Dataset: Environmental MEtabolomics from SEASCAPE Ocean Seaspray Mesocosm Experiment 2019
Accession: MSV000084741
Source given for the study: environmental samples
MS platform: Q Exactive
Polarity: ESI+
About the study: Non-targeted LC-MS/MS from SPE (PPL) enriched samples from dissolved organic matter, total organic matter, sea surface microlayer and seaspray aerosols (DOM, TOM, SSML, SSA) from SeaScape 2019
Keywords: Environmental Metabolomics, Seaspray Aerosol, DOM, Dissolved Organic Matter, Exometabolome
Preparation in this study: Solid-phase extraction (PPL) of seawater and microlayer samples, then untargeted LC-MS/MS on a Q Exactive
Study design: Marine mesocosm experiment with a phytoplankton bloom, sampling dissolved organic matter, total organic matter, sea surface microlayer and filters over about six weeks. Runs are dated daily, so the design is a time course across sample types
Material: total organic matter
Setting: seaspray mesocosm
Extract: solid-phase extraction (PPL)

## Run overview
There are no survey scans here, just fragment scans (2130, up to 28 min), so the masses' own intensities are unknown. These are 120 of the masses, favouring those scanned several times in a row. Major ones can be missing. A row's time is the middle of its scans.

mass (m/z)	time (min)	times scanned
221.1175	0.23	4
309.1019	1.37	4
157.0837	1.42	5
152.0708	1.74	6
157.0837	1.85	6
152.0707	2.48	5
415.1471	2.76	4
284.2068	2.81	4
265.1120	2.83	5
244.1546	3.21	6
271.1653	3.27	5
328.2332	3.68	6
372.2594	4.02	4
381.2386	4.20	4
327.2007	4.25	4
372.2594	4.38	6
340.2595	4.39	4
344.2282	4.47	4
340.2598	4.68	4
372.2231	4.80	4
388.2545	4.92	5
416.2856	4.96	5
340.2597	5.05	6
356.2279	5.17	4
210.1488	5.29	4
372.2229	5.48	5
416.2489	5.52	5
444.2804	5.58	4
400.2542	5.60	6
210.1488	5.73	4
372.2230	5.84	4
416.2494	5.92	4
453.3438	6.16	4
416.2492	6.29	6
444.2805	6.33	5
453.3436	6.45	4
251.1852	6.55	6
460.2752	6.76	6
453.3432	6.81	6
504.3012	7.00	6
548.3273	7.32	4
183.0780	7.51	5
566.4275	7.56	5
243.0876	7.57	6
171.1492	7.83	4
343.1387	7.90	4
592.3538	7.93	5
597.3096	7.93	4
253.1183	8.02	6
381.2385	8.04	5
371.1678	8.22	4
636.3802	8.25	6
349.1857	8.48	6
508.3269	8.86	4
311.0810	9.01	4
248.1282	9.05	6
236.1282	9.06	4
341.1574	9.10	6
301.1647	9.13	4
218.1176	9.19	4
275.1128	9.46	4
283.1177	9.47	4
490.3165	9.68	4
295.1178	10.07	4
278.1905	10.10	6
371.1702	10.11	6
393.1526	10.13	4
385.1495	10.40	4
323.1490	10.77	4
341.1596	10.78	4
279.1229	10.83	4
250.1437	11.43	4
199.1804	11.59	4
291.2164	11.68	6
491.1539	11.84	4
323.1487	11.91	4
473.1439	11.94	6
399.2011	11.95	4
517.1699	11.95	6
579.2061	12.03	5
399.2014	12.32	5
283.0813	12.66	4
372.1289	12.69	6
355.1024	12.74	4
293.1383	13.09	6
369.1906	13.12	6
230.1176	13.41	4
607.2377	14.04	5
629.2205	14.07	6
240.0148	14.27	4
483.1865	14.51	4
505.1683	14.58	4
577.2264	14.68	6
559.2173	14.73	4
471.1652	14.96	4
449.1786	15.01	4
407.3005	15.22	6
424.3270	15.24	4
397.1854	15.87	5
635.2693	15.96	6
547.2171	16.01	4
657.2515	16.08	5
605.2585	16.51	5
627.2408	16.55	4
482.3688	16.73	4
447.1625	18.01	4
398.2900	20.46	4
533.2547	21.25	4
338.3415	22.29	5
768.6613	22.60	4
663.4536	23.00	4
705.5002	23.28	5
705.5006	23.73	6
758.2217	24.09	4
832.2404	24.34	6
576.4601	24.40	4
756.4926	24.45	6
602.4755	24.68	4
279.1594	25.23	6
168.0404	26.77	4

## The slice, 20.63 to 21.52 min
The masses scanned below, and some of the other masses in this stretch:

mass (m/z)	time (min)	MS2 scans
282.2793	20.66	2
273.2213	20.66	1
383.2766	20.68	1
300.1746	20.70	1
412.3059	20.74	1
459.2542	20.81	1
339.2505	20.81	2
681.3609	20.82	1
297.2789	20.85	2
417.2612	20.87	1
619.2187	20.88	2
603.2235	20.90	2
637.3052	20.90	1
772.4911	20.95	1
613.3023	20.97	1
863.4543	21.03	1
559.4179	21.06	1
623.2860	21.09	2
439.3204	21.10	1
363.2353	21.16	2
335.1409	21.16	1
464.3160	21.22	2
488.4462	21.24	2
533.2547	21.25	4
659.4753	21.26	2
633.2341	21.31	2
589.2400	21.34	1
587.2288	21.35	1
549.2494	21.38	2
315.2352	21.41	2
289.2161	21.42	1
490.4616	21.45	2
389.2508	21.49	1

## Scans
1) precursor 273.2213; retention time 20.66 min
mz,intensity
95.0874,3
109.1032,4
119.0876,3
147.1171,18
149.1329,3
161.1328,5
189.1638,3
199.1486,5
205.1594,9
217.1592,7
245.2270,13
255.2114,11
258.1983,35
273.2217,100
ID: Composition C19H29O+; not identified further.
Peak formulas, by exact mass:
- 147.1171 = C11H15+
- 149.1329 = C11H17+
- 161.1328 = C12H17+
- 189.1638 = C14H21+ (C5H8O lost)
- 199.1486 = C15H19+ (C4H10O lost)
- 205.1594 = C14H21O+ (C5H8 lost)
- 217.1592 = C15H21O+ (C4H8 lost)
- 245.2270 = C18H29+ (CO lost)
- 255.2114 = C19H27+ (H2O lost)
- 258.1983 = C18H26O+•
- 273.2217 = C19H29O+ precursor

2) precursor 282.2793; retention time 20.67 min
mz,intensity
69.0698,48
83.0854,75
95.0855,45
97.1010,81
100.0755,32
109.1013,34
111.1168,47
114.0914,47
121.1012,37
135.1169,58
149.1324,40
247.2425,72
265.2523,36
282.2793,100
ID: Tentatively the lipid FA 18:1 amide (C18H35NO, [M+H]+).
Peak formulas, by exact mass:
- 69.0698 = C5H9+
- 83.0854 = C6H11+
- 95.0855 = C7H11+
- 97.1010 = C7H13+
- 100.0755 = C5H10NO+
- 109.1013 = C8H13+
- 111.1168 = C8H15+
- 114.0914 = C6H12NO+
- 121.1012 = C9H13+
- 135.1169 = C10H15+
- 149.1324 = C11H17+
- 247.2425 = C18H31+ (H2O + NH3 lost)
- 265.2523 = C18H33O+ (NH3 lost)
- 282.2793 = C18H36NO+ precursor

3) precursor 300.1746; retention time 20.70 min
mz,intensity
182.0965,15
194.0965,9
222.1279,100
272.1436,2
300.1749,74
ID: Composition C22H22N+; not identified further.
Peak formulas, by exact mass:
- 182.0965 = C13H12N+
- 194.0965 = C14H12N+
- 222.1279 = C16H16N+ (C6H6 lost)
- 300.1749 = C22H22N+ precursor

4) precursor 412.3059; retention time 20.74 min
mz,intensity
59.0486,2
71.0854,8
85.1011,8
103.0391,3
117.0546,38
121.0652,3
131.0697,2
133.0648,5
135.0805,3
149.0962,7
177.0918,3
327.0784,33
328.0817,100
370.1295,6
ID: Composition C23H42NO5+; not identified further. This scan alone may not settle the call. Some main peaks are unassigned, so the spectrum may be mixed.

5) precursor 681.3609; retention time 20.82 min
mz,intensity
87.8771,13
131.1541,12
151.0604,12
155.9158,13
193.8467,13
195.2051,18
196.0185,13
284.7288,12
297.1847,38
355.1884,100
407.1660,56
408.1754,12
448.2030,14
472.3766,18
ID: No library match. No formula scored well. Small ions: 151.0604 C5H11O5+, 131.1541 C7H19N2+.

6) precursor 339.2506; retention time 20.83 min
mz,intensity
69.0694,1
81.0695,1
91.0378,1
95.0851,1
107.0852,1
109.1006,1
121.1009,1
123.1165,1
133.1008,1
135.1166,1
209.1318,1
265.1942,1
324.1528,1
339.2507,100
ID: Tentatively 9,10-Dihydroxystearic acid, CCCCCCCCC(O)C(O)CCCCCCCC(=O)O or a related isomer (C18H36O4, [M+Na]+).
Ranked candidates for C18H36O4 [M+Na]+:
- 0.43 9,10-Dihydroxystearic acid, CCCCCCCCC(O)C(O)CCCCCCCC(=O)O
- 0.57 not listed
Peak formulas, by exact mass:
- 69.0694 = C5H9+
- 81.0695 = C6H9+
- 95.0851 = C7H11+
- 107.0852 = C8H11+
- 109.1006 = C8H13+
- 121.1009 = C9H13+
- 123.1165 = C9H15+
- 133.1008 = C10H13+
- 135.1166 = C10H15+
- 339.2507 = C18H36NaO4+ precursor

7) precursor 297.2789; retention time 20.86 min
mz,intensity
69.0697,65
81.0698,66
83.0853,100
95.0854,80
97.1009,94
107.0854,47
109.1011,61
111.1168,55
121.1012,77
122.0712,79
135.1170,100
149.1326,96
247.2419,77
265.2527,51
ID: Tentatively the lipid FA 18:1 methyl ester (C19H36O2, [M+H]+).
Peak formulas, by exact mass:
- 69.0697 = C5H9+
- 81.0698 = C6H9+
- 83.0853 = C6H11+
- 95.0854 = C7H11+
- 97.1009 = C7H13+
- 107.0854 = C8H11+
- 109.1011 = C8H13+
- 111.1168 = C8H15+
- 121.1012 = C9H13+
- 135.1170 = C10H15+
- 149.1326 = C11H17+
- 247.2419 = C18H31+
- 265.2527 = C18H33O+ (CH4O lost)

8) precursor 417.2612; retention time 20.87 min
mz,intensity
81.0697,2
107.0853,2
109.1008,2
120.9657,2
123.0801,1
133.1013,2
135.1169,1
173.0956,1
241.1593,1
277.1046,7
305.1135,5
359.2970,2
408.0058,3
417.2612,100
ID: Likely formula C23H38O5 ([M+Na]+, ion C23H38NaO5+). Another ion of the same compound would help confirm this.
Peak formulas, by exact mass:
- 81.0697 = C6H9+
- 107.0853 = C8H11+
- 109.1008 = C8H13+
- 123.0801 = C8H11O+
- 133.1013 = C10H13+
- 135.1169 = C10H15+
- 173.0956 = C12H13O+
- 277.1046 = C13H18NaO5+
- 417.2612 = C23H38NaO5+ precursor

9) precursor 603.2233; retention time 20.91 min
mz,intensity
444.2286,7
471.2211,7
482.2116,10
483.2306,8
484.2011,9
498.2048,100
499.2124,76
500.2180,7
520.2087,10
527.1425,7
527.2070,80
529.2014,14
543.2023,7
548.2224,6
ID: Tentative composition C35H31N4O6+.
Ranked candidates for C35H30N4O6 [M+H]+:
- 0.42 C=CC1=C(C)c2cc3[nH]c(cc4nc(c5c6[nH]c(cc1n2)c(C)c6C(=O)C5(O)C(=O)OC)C(C=CC(=O)O)=C4C)c(C)c3C=C
- 0.04 C=CC1=C(C)C2=NC1=CC1=C(C)C3=C(O)C(C(=O)OC)C(=C4N=C(C=c5[nH]c(c(C=C)c5C)=C2)C(C)=C4C=CC2(O)OO2)C3=N1
- 0.54 not listed
Peak formulas, by exact mass:
- 482.2116 = C34H28NO2+
- 484.2011 = C32H26N3O2+
- 527.2070 = C33H27N4O3+ (C2H4O3 lost)
- 543.2023 = C33H27N4O4+ (C2H4O2 lost)

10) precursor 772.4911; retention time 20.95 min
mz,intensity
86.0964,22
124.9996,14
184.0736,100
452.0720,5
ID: Tentatively the lipid PC 36:9 (C44H70NO8P, [M+H]+).
Peak formulas, by exact mass:
- 86.0964 = C5H12N+
- 124.9996 = C2H6O4P+
- 184.0736 = C5H15NO4P+

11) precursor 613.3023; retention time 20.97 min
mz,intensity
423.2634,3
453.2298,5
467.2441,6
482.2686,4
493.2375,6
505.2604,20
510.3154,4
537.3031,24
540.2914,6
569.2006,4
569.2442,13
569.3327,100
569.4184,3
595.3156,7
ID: Composition C35H41N4O6+; not identified further. This scan alone may not settle the call. Some main peaks are unassigned, so the spectrum may be mixed.

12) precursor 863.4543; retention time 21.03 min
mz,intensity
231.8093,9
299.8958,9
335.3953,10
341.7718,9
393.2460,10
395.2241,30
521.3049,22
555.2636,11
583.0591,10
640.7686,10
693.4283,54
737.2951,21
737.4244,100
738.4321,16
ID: Composition C47H68NaO13+; not identified further. Another ion of the same compound would help confirm this.

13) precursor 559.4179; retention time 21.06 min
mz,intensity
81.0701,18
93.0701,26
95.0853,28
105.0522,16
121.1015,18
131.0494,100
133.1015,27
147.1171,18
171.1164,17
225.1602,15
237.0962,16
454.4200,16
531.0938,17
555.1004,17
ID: Likely formula C29H60O8 ([M+Na]+, ion C29H60NaO8+). Another ion of the same compound would help confirm this.
Peak formulas, by exact mass:
- 81.0701 = C6H9+
- 93.0701 = C7H9+
- 95.0853 = C7H11+
- 121.1015 = C9H13+
- 131.0494 = C9H7O+
- 133.1015 = C10H13+
- 147.1171 = C11H15+
- 171.1164 = C13H15+
- 237.0962 = C9H17O7+

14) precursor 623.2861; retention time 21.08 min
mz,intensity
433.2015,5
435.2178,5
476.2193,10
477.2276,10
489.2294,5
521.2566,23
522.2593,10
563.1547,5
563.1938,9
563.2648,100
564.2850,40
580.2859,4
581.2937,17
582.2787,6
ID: Likely formula C36H38N4O6 ([M+H]+, ion C36H39N4O6+).
Peak formulas, by exact mass:
- 489.2294 = C31H29N4O2+
- 521.2566 = C34H35NO4+•
- 563.2648 = C34H35N4O4+ (C2H4O2 lost)
- 564.2850 = C35H38N3O4+ (CHNO2 lost)

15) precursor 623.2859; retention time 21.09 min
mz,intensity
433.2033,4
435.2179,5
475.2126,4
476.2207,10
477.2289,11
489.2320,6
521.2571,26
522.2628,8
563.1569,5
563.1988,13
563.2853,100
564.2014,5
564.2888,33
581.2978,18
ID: Tentative composition C36H39N4O6+. This scan alone may not settle the call.

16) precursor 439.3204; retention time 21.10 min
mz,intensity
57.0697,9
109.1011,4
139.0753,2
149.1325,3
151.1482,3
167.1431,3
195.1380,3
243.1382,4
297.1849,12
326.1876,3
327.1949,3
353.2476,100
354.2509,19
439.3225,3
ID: Composition C29H43O3+; not identified further.
Peak formulas, by exact mass:
- 57.0697 = C4H9+
- 109.1011 = C8H13+
- 297.1849 = C20H25O2+
- 353.2476 = C24H33O2+ (C5H10O lost)
- 439.3225 = C29H43O3+ precursor

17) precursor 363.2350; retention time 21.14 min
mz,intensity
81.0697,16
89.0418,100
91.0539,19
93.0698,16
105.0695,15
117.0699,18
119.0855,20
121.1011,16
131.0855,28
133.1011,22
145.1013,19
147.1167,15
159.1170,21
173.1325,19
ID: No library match. Formula candidates: C22H35O2S+, score 0.86. If C22H35O2S+: peaks explained: 173.1325 C13H17+, 159.1170 C12H15+, 147.1167 C11H15+, 145.1013 C11H13+, 133.1011 C10H13+, 131.0855 C10H11+, 121.1011 C9H13+, 119.0855 C9H11+, 117.0699 C9H9+, 105.0695 C8H9+, 93.0698 C7H9+, 91.0539 C7H7+, 89.0418 C4H9S+, 81.0697 C6H9+.

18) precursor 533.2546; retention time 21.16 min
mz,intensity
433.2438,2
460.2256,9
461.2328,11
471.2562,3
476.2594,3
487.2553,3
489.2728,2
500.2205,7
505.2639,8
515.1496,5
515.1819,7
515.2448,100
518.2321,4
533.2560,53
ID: Likely formula C33H32N4O3 ([M+H]+, ion C33H33N4O3+).
Peak formulas, by exact mass:
- 461.2328 = C30H29N4O+ (C3H4O2 lost)
- 515.2448 = C33H31N4O2+ (H2O lost)
- 533.2560 = C33H33N4O3+ precursor

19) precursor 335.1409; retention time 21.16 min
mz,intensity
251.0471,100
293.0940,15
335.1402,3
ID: Likely formula C18H23O4P ([M+H]+, ion C18H24O4P+).
Ranked candidates for C18H23O4P [M+H]+:
- 0.06 bis(2-propan-2-ylphenyl) hydrogen phosphate, CC(C)c1ccccc1OP(=O)(O)Oc1ccccc1C(C)C
- 0.06 bis(4-propan-2-ylphenyl) hydrogen phosphate, CC(C)c1ccc(OP(=O)(O)Oc2ccc(C(C)C)cc2)cc1
- 0.06 bis(3-propan-2-ylphenyl) hydrogen phosphate, CC(C)c1cccc(OP(=O)(O)Oc2cccc(C(C)C)c2)c1
- 0.82 not listed
Peak formulas, by exact mass:
- 251.0471 = C12H12O4P+ (C6H12 lost)
- 293.0940 = C15H18O4P+ (C3H6 lost)
- 335.1402 = C18H24O4P+ precursor

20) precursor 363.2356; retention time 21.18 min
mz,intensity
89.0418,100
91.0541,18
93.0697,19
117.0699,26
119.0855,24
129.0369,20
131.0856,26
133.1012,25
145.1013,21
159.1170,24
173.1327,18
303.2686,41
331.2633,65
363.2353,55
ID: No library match. Formula candidates: C22H35O2S+, score 0.83. If C22H35O2S+: assigned ions: 331.2633 C22H35O2+, 303.2686 C21H35O+, 173.1327 C13H17+, 159.1170 C12H15+, 145.1013 C11H13+, 133.1012 C10H13+, 131.0856 C10H11+, 129.0369 C6H9OS+, 119.0855 C9H11+, 117.0699 C9H9+, 93.0697 C7H9+, 91.0541 C7H7+, 89.0418 C4H9S+.

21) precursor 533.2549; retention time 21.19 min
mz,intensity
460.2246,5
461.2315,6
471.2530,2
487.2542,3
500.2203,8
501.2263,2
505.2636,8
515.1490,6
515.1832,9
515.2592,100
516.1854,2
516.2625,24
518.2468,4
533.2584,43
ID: Tentative composition C33H33N4O3+. This scan alone may not settle the call.

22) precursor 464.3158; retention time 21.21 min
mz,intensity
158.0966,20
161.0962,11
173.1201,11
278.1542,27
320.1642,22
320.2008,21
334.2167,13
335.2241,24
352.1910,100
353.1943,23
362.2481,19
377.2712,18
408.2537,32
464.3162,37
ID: Composition C30H42NO3+; not identified further.
Peak formulas, by exact mass:
- 158.0966 = C11H12N+
- 161.0962 = C11H13O+
- 173.1201 = C12H15N+•
- 278.1542 = C19H20NO+
- 320.1642 = C21H22NO2+
- 320.2008 = C22H26NO+
- 334.2167 = C23H28NO+
- 335.2241 = C23H29NO+•
- 352.1910 = C22H26NO3+
- 362.2481 = C25H32NO+
- 377.2712 = C26H35NO+•
- 408.2537 = C26H34NO3+ (C4H8 lost)
- 464.3162 = C30H42NO3+ precursor

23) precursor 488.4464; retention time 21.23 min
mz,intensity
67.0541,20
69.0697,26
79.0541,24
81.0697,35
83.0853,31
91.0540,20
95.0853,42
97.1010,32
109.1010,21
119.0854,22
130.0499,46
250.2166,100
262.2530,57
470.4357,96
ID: Composition C32H58NO2+; not identified further.
Peak formulas, by exact mass:
- 67.0541 = C5H7+
- 69.0697 = C5H9+
- 79.0541 = C6H7+
- 81.0697 = C6H9+
- 83.0853 = C6H11+
- 91.0540 = C7H7+
- 95.0853 = C7H11+
- 97.1010 = C7H13+
- 109.1010 = C8H13+
- 119.0854 = C9H11+
- 250.2166 = C16H28NO+
- 262.2530 = C18H32N+
- 470.4357 = C32H56NO+ (H2O lost)

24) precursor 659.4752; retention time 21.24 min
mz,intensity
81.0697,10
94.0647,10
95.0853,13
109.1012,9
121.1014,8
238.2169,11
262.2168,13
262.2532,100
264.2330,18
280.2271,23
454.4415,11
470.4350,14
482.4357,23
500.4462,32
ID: Likely the lipid PE-Cer 33:3;O3 (C35H67N2O7P, [M+H]+).
Peak formulas, by exact mass:
- 81.0697 = C6H9+
- 94.0647 = C6H8N+
- 95.0853 = C7H11+
- 109.1012 = C8H13+
- 121.1014 = C9H13+
- 238.2169 = C15H28NO+
- 262.2168 = C17H28NO+
- 262.2532 = C18H32N+
- 264.2330 = C17H30NO+
- 280.2271 = C17H30NO2+
- 454.4415 = C32H56N+
- 470.4350 = C32H56NO+
- 482.4357 = C33H56NO+
- 500.4462 = C33H58NO2+

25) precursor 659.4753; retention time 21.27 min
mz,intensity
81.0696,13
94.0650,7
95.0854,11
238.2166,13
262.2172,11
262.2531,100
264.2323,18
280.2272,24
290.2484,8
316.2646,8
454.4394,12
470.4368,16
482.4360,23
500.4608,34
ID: Likely the lipid PE-Cer 33:3;O3 (C35H67N2O7P, [M+H]+).
Peak formulas, by exact mass:
- 81.0696 = C6H9+
- 94.0650 = C6H8N+
- 95.0854 = C7H11+
- 238.2166 = C15H28NO+
- 262.2172 = C17H28NO+
- 262.2531 = C18H32N+
- 264.2323 = C17H30NO+
- 280.2272 = C17H30NO2+
- 290.2484 = C19H32NO+
- 454.4394 = C32H56N+
- 470.4368 = C32H56NO+
- 482.4360 = C33H56NO+

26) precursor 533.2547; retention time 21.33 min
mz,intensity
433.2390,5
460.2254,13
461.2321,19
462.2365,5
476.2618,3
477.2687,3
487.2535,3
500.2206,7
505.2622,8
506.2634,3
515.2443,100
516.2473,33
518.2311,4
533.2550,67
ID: Tentative composition C33H33N4O3+.
Peak formulas, by exact mass:
- 433.2390 = C29H29N4+
- 460.2254 = C30H28N4O+•
- 515.2443 = C33H31N4O2+ (H2O lost)
- 533.2550 = C33H33N4O3+ precursor

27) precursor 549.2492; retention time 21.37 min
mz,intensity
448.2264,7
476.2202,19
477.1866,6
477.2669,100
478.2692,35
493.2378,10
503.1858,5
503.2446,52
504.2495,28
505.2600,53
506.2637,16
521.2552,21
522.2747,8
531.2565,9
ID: Likely formula C33H32N4O4 ([M+H]+, ion C33H33N4O4+).

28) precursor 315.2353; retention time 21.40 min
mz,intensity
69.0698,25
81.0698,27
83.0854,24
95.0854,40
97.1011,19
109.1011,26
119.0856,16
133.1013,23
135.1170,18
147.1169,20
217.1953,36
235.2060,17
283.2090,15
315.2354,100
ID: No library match. Formula candidates: C18H35O2S+, score 0.89. If C18H35O2S+: assigned product ions: 283.2090 C17H31OS+, 235.2060 C16H27O+, 217.1953 C16H25+, 147.1169 C11H15+, 135.1170 C10H15+, 133.1013 C10H13+, 119.0856 C9H11+, 109.1011 C8H13+, 97.1011 C7H13+, 95.0854 C7H11+, 83.0854 C6H11+, 81.0698 C6H9+, 69.0698 C5H9+. Mass differences fit CH4O to 283.2090.

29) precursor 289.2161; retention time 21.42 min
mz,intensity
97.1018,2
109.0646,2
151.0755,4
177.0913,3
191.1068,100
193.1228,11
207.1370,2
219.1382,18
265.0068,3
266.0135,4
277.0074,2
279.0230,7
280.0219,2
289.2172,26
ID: Composition C19H29O2+; not identified further.
Peak formulas, by exact mass:
- 151.0755 = C9H11O2+
- 191.1068 = C12H15O2+ (C7H14 lost)
- 193.1228 = C12H17O2+ (C7H12 lost)
- 219.1382 = C14H19O2+ (C5H10 lost)
- 289.2172 = C19H29O2+ precursor

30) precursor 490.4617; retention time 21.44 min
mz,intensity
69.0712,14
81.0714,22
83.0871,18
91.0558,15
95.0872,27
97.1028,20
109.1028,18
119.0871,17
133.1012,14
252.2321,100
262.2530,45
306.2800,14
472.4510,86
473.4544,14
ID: Likely the lipid Cer 32:2;O2 (C32H61NO3, [M+H-H2O]+). This scan alone may not settle the call.
Peak formulas, by exact mass:
- 133.1012 = C10H13+
- 252.2321 = C16H30NO+
- 262.2530 = C18H32N+
- 306.2800 = C20H36NO+
- 472.4510 = C32H58NO+ (H2O lost)

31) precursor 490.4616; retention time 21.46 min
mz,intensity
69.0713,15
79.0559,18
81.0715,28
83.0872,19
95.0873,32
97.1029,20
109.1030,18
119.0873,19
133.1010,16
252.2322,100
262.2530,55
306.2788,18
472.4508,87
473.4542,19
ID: Likely the lipid Cer 32:2;O2 (C32H61NO3, [M+H-H2O]+).
Peak formulas, by exact mass:
- 133.1010 = C10H13+
- 252.2322 = C16H30NO+
- 262.2530 = C18H32N+
- 306.2788 = C20H36NO+
- 472.4508 = C32H58NO+ (H2O lost)

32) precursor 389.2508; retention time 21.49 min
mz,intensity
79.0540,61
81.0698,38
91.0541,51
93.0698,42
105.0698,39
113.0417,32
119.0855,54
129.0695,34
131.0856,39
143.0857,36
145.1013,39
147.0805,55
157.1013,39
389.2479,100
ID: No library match. Formula candidates: C24H37O2S+, score 0.15; C18H38NaO7+, score 0.15. Small ions: 157.1013 C12H13+, 145.1013 C11H13+, 143.0857 C11H11+, 131.0856 C10H11+, 129.0695 C10H9+, 119.0855 C9H11+, 105.0698 C8H9+, 93.0698 C7H9+, 91.0541 C7H7+, 81.0698 C6H9+, 79.0540 C6H7+.

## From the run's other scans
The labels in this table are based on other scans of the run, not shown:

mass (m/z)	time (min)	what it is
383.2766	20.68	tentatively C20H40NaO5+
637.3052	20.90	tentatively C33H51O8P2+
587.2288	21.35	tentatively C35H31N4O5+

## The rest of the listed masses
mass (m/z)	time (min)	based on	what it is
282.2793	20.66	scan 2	tentatively FA 18:1 amide, C18H35NO [M+H]+, usually a lab contaminant
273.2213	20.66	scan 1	C19H29O+
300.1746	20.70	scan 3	C22H22N+
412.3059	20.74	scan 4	probably C23H42NO5+ (the spectrum may be mixed)
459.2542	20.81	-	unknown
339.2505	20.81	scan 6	tentatively 9,10-Dihydroxystearic acid or an isomer, C18H36O4 [M+Na]+
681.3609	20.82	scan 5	unknown
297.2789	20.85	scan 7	tentatively FA 18:1 methyl ester, C19H36O2 [M+H]+
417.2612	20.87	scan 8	probably C23H38O5 [M+Na]+
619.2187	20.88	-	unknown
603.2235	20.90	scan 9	tentatively C35H31N4O6+
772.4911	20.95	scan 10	tentatively PC 36:9, C44H70NO8P [M+H]+
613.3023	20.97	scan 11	probably C35H41N4O6+ (the spectrum may be mixed)
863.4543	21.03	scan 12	probably C47H68NaO13+
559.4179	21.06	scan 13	probably C29H60O8 [M+Na]+
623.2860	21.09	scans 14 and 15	probably C36H38N4O6 [M+H]+
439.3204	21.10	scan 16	C29H43O3+
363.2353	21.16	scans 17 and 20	unknown
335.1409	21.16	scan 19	probably C18H23O4P [M+H]+
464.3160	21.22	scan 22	C30H42NO3+
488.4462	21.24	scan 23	C32H58NO2+
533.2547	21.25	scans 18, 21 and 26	probably C33H32N4O3 [M+H]+
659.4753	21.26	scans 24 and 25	likely PE-Cer 33:3;O3, C35H67N2O7P [M+H]+
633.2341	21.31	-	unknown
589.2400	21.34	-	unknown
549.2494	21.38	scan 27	probably C33H32N4O4 [M+H]+
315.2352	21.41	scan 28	unknown
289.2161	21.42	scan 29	C19H29O2+
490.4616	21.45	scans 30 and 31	likely Cer 32:2;O2, C32H61NO3 [M+H-H2O]+
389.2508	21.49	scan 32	unknown